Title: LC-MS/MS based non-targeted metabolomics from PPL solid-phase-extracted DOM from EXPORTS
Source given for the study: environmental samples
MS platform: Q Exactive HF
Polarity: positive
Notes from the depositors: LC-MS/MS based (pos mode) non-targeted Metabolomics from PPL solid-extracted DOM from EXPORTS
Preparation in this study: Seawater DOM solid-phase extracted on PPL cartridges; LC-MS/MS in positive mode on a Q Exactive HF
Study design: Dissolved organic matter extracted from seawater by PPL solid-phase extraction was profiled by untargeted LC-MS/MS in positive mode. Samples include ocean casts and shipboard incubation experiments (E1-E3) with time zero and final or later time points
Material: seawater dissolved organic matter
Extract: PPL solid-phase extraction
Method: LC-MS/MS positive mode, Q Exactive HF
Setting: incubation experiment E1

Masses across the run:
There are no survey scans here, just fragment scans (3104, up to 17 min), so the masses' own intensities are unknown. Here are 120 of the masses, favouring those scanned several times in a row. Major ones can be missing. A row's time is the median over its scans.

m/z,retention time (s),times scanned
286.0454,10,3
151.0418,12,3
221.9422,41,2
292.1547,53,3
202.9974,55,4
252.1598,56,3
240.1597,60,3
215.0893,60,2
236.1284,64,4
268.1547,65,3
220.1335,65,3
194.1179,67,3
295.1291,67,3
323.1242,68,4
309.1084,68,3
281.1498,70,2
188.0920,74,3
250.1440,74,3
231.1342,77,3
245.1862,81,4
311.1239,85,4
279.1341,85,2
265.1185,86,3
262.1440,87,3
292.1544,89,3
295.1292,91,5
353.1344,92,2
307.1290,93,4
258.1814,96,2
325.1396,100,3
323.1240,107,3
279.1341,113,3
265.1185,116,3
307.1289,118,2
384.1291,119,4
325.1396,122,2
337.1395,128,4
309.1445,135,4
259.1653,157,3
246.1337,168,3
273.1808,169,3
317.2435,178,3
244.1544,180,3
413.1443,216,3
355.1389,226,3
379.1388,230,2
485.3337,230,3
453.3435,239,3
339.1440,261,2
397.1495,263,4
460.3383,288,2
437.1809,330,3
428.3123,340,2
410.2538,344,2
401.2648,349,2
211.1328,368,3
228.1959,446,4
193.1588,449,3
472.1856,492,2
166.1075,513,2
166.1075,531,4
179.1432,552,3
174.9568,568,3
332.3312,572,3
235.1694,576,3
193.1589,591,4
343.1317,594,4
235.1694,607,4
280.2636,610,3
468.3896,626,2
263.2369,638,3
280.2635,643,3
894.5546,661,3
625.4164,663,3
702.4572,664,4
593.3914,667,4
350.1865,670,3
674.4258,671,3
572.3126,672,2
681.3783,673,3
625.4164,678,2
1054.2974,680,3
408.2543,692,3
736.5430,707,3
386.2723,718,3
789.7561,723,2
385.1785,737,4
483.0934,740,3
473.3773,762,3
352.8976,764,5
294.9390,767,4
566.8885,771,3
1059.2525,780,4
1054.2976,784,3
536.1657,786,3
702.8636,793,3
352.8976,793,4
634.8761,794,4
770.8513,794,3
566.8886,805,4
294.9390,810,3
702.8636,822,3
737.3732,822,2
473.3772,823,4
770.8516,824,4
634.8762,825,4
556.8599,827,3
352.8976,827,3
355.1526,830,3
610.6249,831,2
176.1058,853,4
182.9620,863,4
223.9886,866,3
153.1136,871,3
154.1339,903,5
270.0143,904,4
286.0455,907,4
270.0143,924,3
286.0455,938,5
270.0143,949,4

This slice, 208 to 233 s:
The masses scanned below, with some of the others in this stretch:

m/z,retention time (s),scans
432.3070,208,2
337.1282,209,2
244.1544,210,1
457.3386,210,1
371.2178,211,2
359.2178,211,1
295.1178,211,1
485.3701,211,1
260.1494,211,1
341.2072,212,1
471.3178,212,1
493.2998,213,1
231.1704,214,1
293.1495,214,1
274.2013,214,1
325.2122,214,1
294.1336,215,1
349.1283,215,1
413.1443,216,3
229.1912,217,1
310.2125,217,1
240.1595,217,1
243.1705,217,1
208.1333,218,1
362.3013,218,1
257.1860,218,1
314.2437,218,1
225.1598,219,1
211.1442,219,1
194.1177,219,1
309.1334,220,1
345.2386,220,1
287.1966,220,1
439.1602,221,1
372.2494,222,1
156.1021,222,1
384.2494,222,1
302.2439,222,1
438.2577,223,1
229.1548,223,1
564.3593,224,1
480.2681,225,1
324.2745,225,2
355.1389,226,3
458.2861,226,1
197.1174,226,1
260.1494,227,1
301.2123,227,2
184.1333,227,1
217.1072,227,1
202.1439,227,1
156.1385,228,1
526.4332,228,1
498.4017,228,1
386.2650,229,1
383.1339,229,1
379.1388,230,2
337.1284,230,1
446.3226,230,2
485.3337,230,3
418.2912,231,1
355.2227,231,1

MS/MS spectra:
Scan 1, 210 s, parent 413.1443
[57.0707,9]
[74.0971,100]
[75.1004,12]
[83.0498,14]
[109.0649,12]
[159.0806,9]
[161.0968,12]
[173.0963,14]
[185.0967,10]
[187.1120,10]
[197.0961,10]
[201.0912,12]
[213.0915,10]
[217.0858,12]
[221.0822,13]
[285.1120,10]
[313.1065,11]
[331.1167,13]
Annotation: Likely formula C19H24O10 ([M+H]+, ion C19H25O10+).

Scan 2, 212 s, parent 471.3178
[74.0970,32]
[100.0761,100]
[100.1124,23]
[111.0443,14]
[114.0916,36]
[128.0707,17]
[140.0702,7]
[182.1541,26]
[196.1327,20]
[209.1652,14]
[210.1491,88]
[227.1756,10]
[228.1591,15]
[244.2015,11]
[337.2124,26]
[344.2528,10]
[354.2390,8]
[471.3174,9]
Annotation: Best ion formula, uncertain: C23H43N4O6+. (p = 0.64).
Peak assignments:
  74.0970: C4H12N+
  100.0761: C5H10NO+
  100.1124: C6H14N+
  111.0443: C6H7O2+
  114.0916: C6H12NO+
  128.0707: C6H10NO2+
  140.0702: C7H10NO2+
  182.1541: C11H20NO+
  196.1327: C9H16N4O+•
  209.1652: C12H21N2O+
  210.1491: C12H20NO2+
  227.1756: C12H23N2O2+
  337.2124: C18H29N2O4+
  354.2390: C18H32N3O4+
  471.3174: C23H43N4O6+ (precursor)

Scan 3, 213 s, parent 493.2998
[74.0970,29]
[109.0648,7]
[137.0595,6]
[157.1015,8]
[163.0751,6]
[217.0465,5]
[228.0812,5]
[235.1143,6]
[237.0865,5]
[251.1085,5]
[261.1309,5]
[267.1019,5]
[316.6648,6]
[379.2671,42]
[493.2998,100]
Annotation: Likely formula C23H42N4O6 ([M+Na]+, ion C23H42N4NaO6+). Another ion of the same compound would help confirm this. (p = 0.80).
Peak assignments:
  74.0970: C4H12N+
  109.0648: C7H9O+
  137.0595: C8H9O2+
  157.1015: C12H13+
  163.0751: C10H11O2+
  217.0465: C7H9N2O6+
  228.0812: C17H10N+
  261.1309: C10H22NaO6+
  267.1019: C17H15O3+
  493.2998: C23H42N4NaO6+ (precursor)

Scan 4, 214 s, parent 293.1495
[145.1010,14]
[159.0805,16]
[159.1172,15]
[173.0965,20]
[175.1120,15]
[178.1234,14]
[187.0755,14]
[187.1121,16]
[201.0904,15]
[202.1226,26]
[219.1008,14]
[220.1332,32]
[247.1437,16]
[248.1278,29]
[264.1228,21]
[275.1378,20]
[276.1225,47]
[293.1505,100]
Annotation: Best ion formula, uncertain: C15H21N2O4+. (p = 0.79).
Peak assignments:
  145.1010: C11H13+
  159.0805: C11H11O+
  159.1172: C12H15+
  173.0965: C12H13O+
  175.1120: C12H15O+
  178.1234: C11H16NO+
  187.0755: C12H11O2+
  187.1121: C13H15O+
  202.1226: C13H16NO+
  220.1332: C13H18NO2+
  293.1505: C15H21N2O4+ (precursor)

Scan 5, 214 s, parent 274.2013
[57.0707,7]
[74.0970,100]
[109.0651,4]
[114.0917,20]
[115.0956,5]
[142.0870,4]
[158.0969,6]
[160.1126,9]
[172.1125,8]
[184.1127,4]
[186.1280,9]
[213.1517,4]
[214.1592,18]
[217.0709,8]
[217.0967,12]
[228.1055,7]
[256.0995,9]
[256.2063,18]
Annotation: Formula candidates: C14H28NO4+, score 0.27. By mass alone: 114.0917 C6H12NO+, 74.0970 C4H12N+.

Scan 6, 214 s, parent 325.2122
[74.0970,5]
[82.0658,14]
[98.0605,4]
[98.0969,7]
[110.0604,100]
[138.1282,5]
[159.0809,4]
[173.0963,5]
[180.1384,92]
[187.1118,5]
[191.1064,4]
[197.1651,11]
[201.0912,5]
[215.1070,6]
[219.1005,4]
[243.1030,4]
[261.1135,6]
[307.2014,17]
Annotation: The ion is C17H29N2O4+. (p = 0.99).
Peak assignments:
  74.0970: C4H12N+
  82.0658: C5H8N+
  98.0605: C5H8NO+
  98.0969: C6H12N+
  110.0604: C6H8NO+
  138.1282: C9H16N+
  173.0963: C12H13O+
  180.1384: C11H18NO+
  191.1064: C12H15O2+
  197.1651: C11H21N2O+
  215.1070: C14H15O2+

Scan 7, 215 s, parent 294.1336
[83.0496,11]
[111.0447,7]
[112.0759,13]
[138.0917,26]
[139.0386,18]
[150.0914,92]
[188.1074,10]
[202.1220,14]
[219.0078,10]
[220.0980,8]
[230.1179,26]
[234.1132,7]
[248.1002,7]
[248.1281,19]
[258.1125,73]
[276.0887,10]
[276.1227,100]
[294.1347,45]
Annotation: Likely formula C15H19NO5 ([M+H]+, ion C15H20NO5+). (p = 0.81).
Peak assignments:
  83.0496: C5H7O+
  111.0447: C6H7O2+
  112.0759: C6H10NO+
  138.0917: C8H12NO+
  139.0386: C7H7O3+
  150.0914: C9H12NO+
  188.1074: C12H14NO+
  220.0980: C12H14NO3+
  230.1179: C14H16NO2+
  234.1132: C13H16NO3+
  248.1281: C14H18NO3+
  258.1125: C15H16NO3+
  294.1347: C15H20NO5+ (precursor)

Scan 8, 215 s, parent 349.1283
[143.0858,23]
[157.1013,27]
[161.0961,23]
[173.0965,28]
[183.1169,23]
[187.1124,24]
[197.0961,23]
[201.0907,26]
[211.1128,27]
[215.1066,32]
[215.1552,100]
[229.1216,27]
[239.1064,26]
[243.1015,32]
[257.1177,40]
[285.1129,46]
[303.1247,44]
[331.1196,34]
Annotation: Likely formula C18H20O7 ([M+H]+, ion C18H21O7+). (p = 0.92).
Peak assignments:
  143.0858: C11H11+
  157.1013: C12H13+
  161.0961: C11H13O+
  173.0965: C12H13O+
  183.1169: C14H15+
  187.1124: C13H15O+
  197.0961: C14H13O+
  201.0907: C13H13O2+
  211.1128: C15H15O+
  215.1066: C14H15O2+
  239.1064: C16H15O2+
  243.1015: C15H15O3+
  257.1177: C16H17O3+
  285.1129: C17H17O4+
  331.1196: C18H19O6+

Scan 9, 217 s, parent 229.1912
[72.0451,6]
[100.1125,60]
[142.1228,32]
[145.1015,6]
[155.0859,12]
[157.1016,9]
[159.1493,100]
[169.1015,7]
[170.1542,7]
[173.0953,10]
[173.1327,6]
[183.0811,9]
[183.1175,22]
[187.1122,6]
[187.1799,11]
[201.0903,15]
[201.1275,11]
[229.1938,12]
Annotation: Tentatively N-(6-acetamidohexyl)butanamide, CCCC(=O)NCCCCCCNC(C)=O or a related isomer (C12H24N2O2, [M+H]+). (p = 0.51).
Peak assignments:
  72.0451: C3H6NO+
  100.1125: C6H14N+
  142.1228: C8H16NO+
  159.1493: C8H19N2O+
  170.1542: C10H20NO+
  229.1938: C12H25N2O2+ (precursor)
Ranked candidates for C12H24N2O2 [M+H]+:
  0.17 N-(6-acetamidohexyl)butanamide, CCCC(=O)NCCCCCCNC(C)=O
  0.83 not listed

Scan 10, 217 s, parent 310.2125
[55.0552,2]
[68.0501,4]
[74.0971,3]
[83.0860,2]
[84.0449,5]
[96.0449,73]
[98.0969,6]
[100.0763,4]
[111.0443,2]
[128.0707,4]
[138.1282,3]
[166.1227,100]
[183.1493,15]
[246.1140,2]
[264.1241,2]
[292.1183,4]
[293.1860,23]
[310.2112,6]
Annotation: The ion is C16H28N3O3+. (p = 0.99).
Peak assignments:
  68.0501: C4H6N+
  84.0449: C4H6NO+
  96.0449: C5H6NO+
  98.0969: C6H12N+
  166.1227: C10H16NO+
  183.1493: C10H19N2O+
  293.1860: C16H25N2O3+
  310.2112: C16H28N3O3+ (precursor)

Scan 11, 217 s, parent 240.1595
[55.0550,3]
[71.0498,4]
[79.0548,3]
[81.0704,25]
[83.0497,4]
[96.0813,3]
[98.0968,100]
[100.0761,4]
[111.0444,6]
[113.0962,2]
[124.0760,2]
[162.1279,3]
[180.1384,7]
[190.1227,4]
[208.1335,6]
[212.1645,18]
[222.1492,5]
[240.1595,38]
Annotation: The ion is C13H22NO3+. (p = 1.00).
Peak assignments:
  71.0498: C4H7O+
  81.0704: C6H9+
  83.0497: C5H7O+
  98.0968: C6H12N+
  111.0444: C6H7O2+
  180.1384: C11H18NO+
  190.1227: C12H16NO+
  208.1335: C12H18NO2+
  212.1645: C12H22NO2+
  222.1492: C13H20NO2+
  240.1595: C13H22NO3+ (precursor)

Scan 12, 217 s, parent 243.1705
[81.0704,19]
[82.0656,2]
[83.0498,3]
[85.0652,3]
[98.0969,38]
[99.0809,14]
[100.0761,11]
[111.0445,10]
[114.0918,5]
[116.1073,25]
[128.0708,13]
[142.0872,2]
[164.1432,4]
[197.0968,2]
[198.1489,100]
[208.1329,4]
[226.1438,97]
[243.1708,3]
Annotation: The ion is C12H23N2O3+. (p = 1.00).
Peak assignments:
  81.0704: C6H9+
  98.0969: C6H12N+
  99.0809: C6H11O+
  100.0761: C5H10NO+
  111.0445: C6H7O2+
  114.0918: C6H12NO+
  116.1073: C6H14NO+
  128.0708: C6H10NO2+
  198.1489: C11H20NO2+
  226.1438: C12H20NO3+
  243.1708: C12H23N2O3+ (precursor)

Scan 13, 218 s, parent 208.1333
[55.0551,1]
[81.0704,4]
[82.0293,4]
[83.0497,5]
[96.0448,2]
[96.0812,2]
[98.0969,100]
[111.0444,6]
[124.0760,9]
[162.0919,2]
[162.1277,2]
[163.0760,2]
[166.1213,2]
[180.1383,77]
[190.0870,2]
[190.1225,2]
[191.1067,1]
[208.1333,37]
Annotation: The ion is C12H18NO2+. (p = 0.99).
Peak assignments:
  81.0704: C6H9+
  83.0497: C5H7O+
  98.0969: C6H12N+
  111.0444: C6H7O2+
  124.0760: C7H10NO+
  180.1383: C11H18NO+
  208.1333: C12H18NO2+ (precursor)

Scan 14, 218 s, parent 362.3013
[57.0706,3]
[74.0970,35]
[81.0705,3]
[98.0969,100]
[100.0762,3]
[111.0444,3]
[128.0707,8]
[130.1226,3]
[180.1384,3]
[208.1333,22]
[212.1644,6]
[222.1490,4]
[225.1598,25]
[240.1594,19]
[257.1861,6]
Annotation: Formula candidates: C18H40N3O4+, score 0.38. By mass alone: 128.0707 C6H10NO2+, 98.0969 C6H12N+, 74.0970 C4H12N+.

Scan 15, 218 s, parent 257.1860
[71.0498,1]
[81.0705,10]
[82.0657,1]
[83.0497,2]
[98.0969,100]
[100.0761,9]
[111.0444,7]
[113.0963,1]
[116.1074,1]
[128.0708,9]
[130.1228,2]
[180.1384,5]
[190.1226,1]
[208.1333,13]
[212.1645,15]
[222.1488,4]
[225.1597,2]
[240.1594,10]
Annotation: Likely formula C13H24N2O3 ([M+H]+, ion C13H25N2O3+). (p = 0.89).
Peak assignments:
  81.0705: C6H9+
  98.0969: C6H12N+
  100.0761: C5H10NO+
  111.0444: C6H7O2+
  128.0708: C6H10NO2+
  180.1384: C11H18NO+
  208.1333: C12H18NO2+
  212.1645: C12H22NO2+
  240.1594: C13H22NO3+

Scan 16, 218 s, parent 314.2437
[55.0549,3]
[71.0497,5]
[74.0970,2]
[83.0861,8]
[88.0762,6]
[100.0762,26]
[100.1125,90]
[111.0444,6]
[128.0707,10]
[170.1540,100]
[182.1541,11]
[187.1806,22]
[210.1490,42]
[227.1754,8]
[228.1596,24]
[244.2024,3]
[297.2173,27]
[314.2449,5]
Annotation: Likely formula C16H31N3O3 ([M+H]+, ion C16H32N3O3+). (p = 0.92).
Peak assignments:
  71.0497: C4H7O+
  83.0861: C6H11+
  88.0762: C4H10NO+
  100.0762: C5H10NO+
  100.1125: C6H14N+
  111.0444: C6H7O2+
  128.0707: C6H10NO2+
  170.1540: C10H20NO+
  182.1541: C11H20NO+
  187.1806: C10H23N2O+
  210.1490: C12H20NO2+
  227.1754: C12H23N2O2+
  228.1596: C12H22NO3+
  297.2173: C16H29N2O3+
  314.2449: C16H32N3O3+ (precursor)

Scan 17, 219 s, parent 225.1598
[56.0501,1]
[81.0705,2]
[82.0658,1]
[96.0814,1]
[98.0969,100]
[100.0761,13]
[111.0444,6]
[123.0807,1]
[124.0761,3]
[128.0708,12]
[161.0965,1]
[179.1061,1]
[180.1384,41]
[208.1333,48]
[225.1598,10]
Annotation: The ion is C12H21N2O2+. (p = 0.99).
Peak assignments:
  98.0969: C6H12N+
  100.0761: C5H10NO+
  111.0444: C6H7O2+
  128.0708: C6H10NO2+
  180.1384: C11H18NO+
  208.1333: C12H18NO2+
  225.1598: C12H21N2O2+ (precursor)

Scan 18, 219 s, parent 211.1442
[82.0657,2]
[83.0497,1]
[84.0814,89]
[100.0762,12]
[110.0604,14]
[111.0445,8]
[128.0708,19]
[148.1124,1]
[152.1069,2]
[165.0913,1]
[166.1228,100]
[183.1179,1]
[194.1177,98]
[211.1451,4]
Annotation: Likely formula C11H18N2O2 ([M+H]+, ion C11H19N2O2+). (p = 0.74).
Peak assignments:
  84.0814: C5H10N+
  100.0762: C5H10NO+
  110.0604: C6H8NO+
  111.0445: C6H7O2+
  128.0708: C6H10NO2+
  166.1228: C10H16NO+
  194.1177: C11H16NO2+
  211.1451: C11H19N2O2+ (precursor)

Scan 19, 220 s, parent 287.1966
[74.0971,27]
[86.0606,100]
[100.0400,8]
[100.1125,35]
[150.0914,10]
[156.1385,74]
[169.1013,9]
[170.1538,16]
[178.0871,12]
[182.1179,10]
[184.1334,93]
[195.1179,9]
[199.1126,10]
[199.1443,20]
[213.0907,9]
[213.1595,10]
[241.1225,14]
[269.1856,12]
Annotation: Likely formula C14H26N2O4 ([M+H]+, ion C14H27N2O4+). (p = 0.94).
Peak assignments:
  74.0971: C4H12N+
  86.0606: C4H8NO+
  100.0400: C4H6NO2+
  100.1125: C6H14N+
  150.0914: C9H12NO+
  156.1385: C9H18NO+
  169.1013: C13H13+
  170.1538: C10H20NO+
  182.1179: C10H16NO2+
  184.1334: C10H18NO2+
  199.1443: C10H19N2O2+
  213.1595: C11H21N2O2+

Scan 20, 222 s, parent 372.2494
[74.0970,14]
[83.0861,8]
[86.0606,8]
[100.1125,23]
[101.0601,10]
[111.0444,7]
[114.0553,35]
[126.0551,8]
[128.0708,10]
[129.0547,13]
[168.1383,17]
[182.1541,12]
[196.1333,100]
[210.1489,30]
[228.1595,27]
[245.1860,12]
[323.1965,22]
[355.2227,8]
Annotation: Likely formula C18H33N3O5 ([M+H]+, ion C18H34N3O5+). (p = 0.91).
Peak assignments:
  74.0970: C4H12N+
  83.0861: C6H11+
  86.0606: C4H8NO+
  100.1125: C6H14N+
  101.0601: C5H9O2+
  111.0444: C6H7O2+
  114.0553: C5H8NO2+
  126.0551: C6H8NO2+
  128.0708: C6H10NO2+
  129.0547: C6H9O3+
  168.1383: C10H18NO+
  182.1541: C11H20NO+
  196.1333: C11H18NO2+
  210.1489: C12H20NO2+
  228.1595: C12H22NO3+
  245.1860: C12H25N2O3+
  323.1965: C17H27N2O4+
  355.2227: C18H31N2O5+

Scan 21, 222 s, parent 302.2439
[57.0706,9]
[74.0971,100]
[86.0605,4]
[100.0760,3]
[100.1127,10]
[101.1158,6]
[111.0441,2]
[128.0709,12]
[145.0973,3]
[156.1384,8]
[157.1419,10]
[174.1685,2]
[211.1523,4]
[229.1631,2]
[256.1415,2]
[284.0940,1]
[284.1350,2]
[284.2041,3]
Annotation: Formula candidates: C15H32N3O3+, score 0.47. By mass alone: 156.1384 C9H18NO+, 128.0709 C6H10NO2+, 100.1127 C6H14N+, 74.0971 C4H12N+.

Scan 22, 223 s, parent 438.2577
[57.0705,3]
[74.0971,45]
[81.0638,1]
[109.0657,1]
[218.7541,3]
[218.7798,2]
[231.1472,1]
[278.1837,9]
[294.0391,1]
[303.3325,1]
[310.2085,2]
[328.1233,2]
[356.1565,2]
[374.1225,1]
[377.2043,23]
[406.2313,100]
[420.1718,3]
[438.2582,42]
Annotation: Neutral losses: CH4O to 406.2313. By mass alone: 74.0971 C4H12N+.

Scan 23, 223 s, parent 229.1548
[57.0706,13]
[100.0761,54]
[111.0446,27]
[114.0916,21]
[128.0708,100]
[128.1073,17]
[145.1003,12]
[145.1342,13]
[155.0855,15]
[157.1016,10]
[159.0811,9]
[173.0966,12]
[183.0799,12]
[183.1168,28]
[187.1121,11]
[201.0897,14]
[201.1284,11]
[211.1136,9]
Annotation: Best ion formula, uncertain: C11H21N2O3+. A better scan would help confirm this. (p = 0.89).
Peak assignments:
  57.0706: C4H9+
  100.0761: C5H10NO+
  111.0446: C6H7O2+
  114.0916: C6H12NO+
  128.0708: C6H10NO2+
  128.1073: C7H14NO+
  145.1342: C7H17N2O+
Ranked candidates for C11H20N2O3 [M+H]+:
  0.26 Oximoaspergillimide, CC(C)CC(=O)NC(=O)C(CC(C)C)=NO
  0.74 not listed

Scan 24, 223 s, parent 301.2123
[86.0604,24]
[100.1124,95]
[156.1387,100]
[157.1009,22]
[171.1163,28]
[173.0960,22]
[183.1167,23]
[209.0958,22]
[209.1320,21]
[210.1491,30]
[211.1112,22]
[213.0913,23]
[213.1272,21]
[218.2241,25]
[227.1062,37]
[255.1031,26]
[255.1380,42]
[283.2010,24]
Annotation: Likely formula C15H28N2O4 ([M+H]+, ion C15H29N2O4+). (p = 0.78).
Peak assignments:
  86.0604: C4H8NO+
  100.1124: C6H14N+
  156.1387: C9H18NO+
  157.1009: C12H13+
  173.0960: C12H13O+
  183.1167: C14H15+
  210.1491: C12H20NO2+

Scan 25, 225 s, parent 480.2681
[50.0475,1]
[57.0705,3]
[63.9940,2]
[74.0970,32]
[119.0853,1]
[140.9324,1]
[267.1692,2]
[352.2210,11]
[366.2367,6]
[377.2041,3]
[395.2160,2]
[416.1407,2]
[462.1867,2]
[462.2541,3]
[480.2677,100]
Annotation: Best ion formula, uncertain: C22H39N3NaO7+. Another ion of the same compound would help confirm this. (p = 0.69).
Peak assignments:
  57.0705: C4H9+
  74.0970: C4H12N+
  119.0853: C9H11+
  267.1692: C12H24N2NaO3+
  352.2210: C16H31N3NaO4+
  366.2367: C17H33N3NaO4+
  395.2160: C18H32N2NaO6+
  480.2677: C22H39N3NaO7+ (precursor)

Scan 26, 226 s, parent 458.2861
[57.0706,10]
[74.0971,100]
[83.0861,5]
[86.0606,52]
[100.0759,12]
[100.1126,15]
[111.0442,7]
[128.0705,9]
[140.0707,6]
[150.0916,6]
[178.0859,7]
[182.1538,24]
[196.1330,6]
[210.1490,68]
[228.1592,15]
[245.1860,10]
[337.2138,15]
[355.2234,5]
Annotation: Likely formula C22H39N3O7 ([M+H]+, ion C22H40N3O7+). A better scan would help confirm this. (p = 0.74).
Peak assignments:
  57.0706: C4H9+
  74.0971: C4H12N+
  83.0861: C6H11+
  86.0606: C4H8NO+
  100.0759: C5H10NO+
  100.1126: C6H14N+
  111.0442: C6H7O2+
  128.0705: C6H10NO2+
  140.0707: C7H10NO2+
  150.0916: C9H12NO+
  178.0859: C10H12NO2+
  182.1538: C11H20NO+
  196.1330: C11H18NO2+
  210.1490: C12H20NO2+
  228.1592: C12H22NO3+
  245.1860: C12H25N2O3+
  337.2138: C18H29N2O4+
  355.2234: C18H31N2O5+

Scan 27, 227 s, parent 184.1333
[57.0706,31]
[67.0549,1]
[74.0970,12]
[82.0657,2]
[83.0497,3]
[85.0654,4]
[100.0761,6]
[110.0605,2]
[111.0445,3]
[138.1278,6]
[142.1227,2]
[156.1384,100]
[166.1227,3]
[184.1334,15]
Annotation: The ion is C10H18NO2+. (p = 1.00).
Peak assignments:
  57.0706: C4H9+
  74.0970: C4H12N+
  85.0654: C5H9O+
  100.0761: C5H10NO+
  138.1278: C9H16N+
  156.1384: C9H18NO+
  184.1334: C10H18NO2+ (precursor)

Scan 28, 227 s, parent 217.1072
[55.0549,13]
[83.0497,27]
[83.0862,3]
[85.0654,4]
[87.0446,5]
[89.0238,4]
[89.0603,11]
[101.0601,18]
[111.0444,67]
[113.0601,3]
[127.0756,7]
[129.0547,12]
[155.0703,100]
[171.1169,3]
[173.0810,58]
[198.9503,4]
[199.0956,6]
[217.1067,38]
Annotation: The ion is C10H17O5+. (p = 0.90).
Peak assignments:
  55.0549: C4H7+
  83.0497: C5H7O+
  85.0654: C5H9O+
  87.0446: C4H7O2+
  89.0238: C3H5O3+
  89.0603: C4H9O2+
  101.0601: C5H9O2+
  111.0444: C6H7O2+
  127.0756: C7H11O2+
  129.0547: C6H9O3+
  155.0703: C8H11O3+
  173.0810: C8H13O4+
  217.1067: C10H17O5+ (precursor)

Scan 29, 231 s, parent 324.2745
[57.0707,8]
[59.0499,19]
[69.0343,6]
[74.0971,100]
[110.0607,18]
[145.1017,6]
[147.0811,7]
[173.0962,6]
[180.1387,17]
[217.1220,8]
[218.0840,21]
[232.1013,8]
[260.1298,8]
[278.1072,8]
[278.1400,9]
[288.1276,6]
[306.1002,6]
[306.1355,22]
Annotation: Best ion formula, uncertain: C16H38NO5+. (p = 0.57).
Peak assignments:
  57.0707: C4H9+
  59.0499: C3H7O+
  69.0343: C4H5O+
  145.1017: C11H13+

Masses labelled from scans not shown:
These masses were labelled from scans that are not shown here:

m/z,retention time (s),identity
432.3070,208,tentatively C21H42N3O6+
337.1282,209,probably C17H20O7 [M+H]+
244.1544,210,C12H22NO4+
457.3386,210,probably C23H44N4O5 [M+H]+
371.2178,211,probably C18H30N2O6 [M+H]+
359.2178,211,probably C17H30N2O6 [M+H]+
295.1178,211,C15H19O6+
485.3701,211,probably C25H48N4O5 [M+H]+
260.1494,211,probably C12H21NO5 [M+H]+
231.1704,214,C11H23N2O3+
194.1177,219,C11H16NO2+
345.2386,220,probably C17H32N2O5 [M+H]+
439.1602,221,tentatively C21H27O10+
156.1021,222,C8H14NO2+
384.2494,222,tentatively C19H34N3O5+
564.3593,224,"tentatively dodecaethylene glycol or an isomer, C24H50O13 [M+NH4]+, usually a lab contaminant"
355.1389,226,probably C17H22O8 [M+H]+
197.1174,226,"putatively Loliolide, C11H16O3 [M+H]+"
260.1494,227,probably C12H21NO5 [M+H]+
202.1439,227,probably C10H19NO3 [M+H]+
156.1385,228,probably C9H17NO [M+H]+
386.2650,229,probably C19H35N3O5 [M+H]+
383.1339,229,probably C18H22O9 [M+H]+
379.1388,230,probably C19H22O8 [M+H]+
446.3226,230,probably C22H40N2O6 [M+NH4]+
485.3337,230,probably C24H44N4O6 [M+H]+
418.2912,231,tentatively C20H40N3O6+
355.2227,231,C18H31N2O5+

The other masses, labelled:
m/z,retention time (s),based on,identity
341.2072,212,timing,probably [M+H-H2O]+ of the molecule that gives 359.2178 (C17H30N2O6)
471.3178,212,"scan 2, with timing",probably [M+H]+ of the molecule that gives 493.2998 (C23H42N4O6)
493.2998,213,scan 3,probably C23H42N4O6 [M+Na]+
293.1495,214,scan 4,tentatively C15H21N2O4+
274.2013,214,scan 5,unlabelled
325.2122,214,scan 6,C17H29N2O4+
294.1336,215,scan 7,probably C15H19NO5 [M+H]+
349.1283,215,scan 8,probably C18H20O7 [M+H]+
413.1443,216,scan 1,probably C19H24O10 [M+H]+
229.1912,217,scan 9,"tentatively N-(6-acetamidohexyl)butanamide or an isomer, C12H24N2O2 [M+H]+"
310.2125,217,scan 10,C16H28N3O3+
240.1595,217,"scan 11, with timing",probably [M+H-NH3]+ of the molecule that gives 257.1860 (C13H24N2O3)
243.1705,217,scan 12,C12H23N2O3+
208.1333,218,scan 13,C12H18NO2+
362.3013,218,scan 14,unlabelled
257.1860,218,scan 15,probably C13H24N2O3 [M+H]+
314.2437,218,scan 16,probably C16H31N3O3 [M+H]+
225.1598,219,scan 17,C12H21N2O2+
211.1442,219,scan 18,probably C11H18N2O2 [M+H]+
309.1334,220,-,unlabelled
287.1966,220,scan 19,probably C14H26N2O4 [M+H]+
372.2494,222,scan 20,probably C18H33N3O5 [M+H]+
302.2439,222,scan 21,unlabelled
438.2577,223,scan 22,unlabelled
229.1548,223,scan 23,tentatively C11H21N2O3+
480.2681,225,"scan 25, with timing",probably [M+Na]+ of the molecule that gives 458.2861 (C22H39N3O7)
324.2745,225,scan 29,tentatively C16H38NO5+
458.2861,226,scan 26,probably C22H39N3O7 [M+H]+
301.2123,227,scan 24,probably C15H28N2O4 [M+H]+
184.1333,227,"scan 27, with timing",probably [M+H-H2O]+ of the molecule that gives 202.1439 (C10H19NO3)
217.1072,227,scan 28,C10H17O5+
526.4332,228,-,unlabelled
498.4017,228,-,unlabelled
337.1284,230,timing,probably [M+H-H2O]+ of the molecule that gives 355.1389 (C17H22O8)

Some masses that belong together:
- At 211 s, 2 masses probably come from one molecule, C17H30N2O6: 359.2178 [M+H]+ and 341.2072 [M+H-H2O]+.
- At 213 s, 2 masses probably come from one molecule, C23H42N4O6: 493.2998 [M+Na]+ and 471.3178 [M+H]+.
- At 218 s, 2 masses probably come from one molecule, C13H24N2O3: 257.1860 [M+H]+ and 240.1595 [M+H-NH3]+.
- At 226 s, 2 masses probably come from one molecule, C17H22O8: 355.1389 [M+H]+ and 337.1284 [M+H-H2O]+.
- At 226 s, 2 masses probably come from one molecule, C22H39N3O7: 458.2861 [M+H]+ and 480.2681 [M+Na]+.
- At 227 s, 2 masses probably come from one molecule, C10H19NO3: 202.1439 [M+H]+ and 184.1333 [M+H-H2O]+.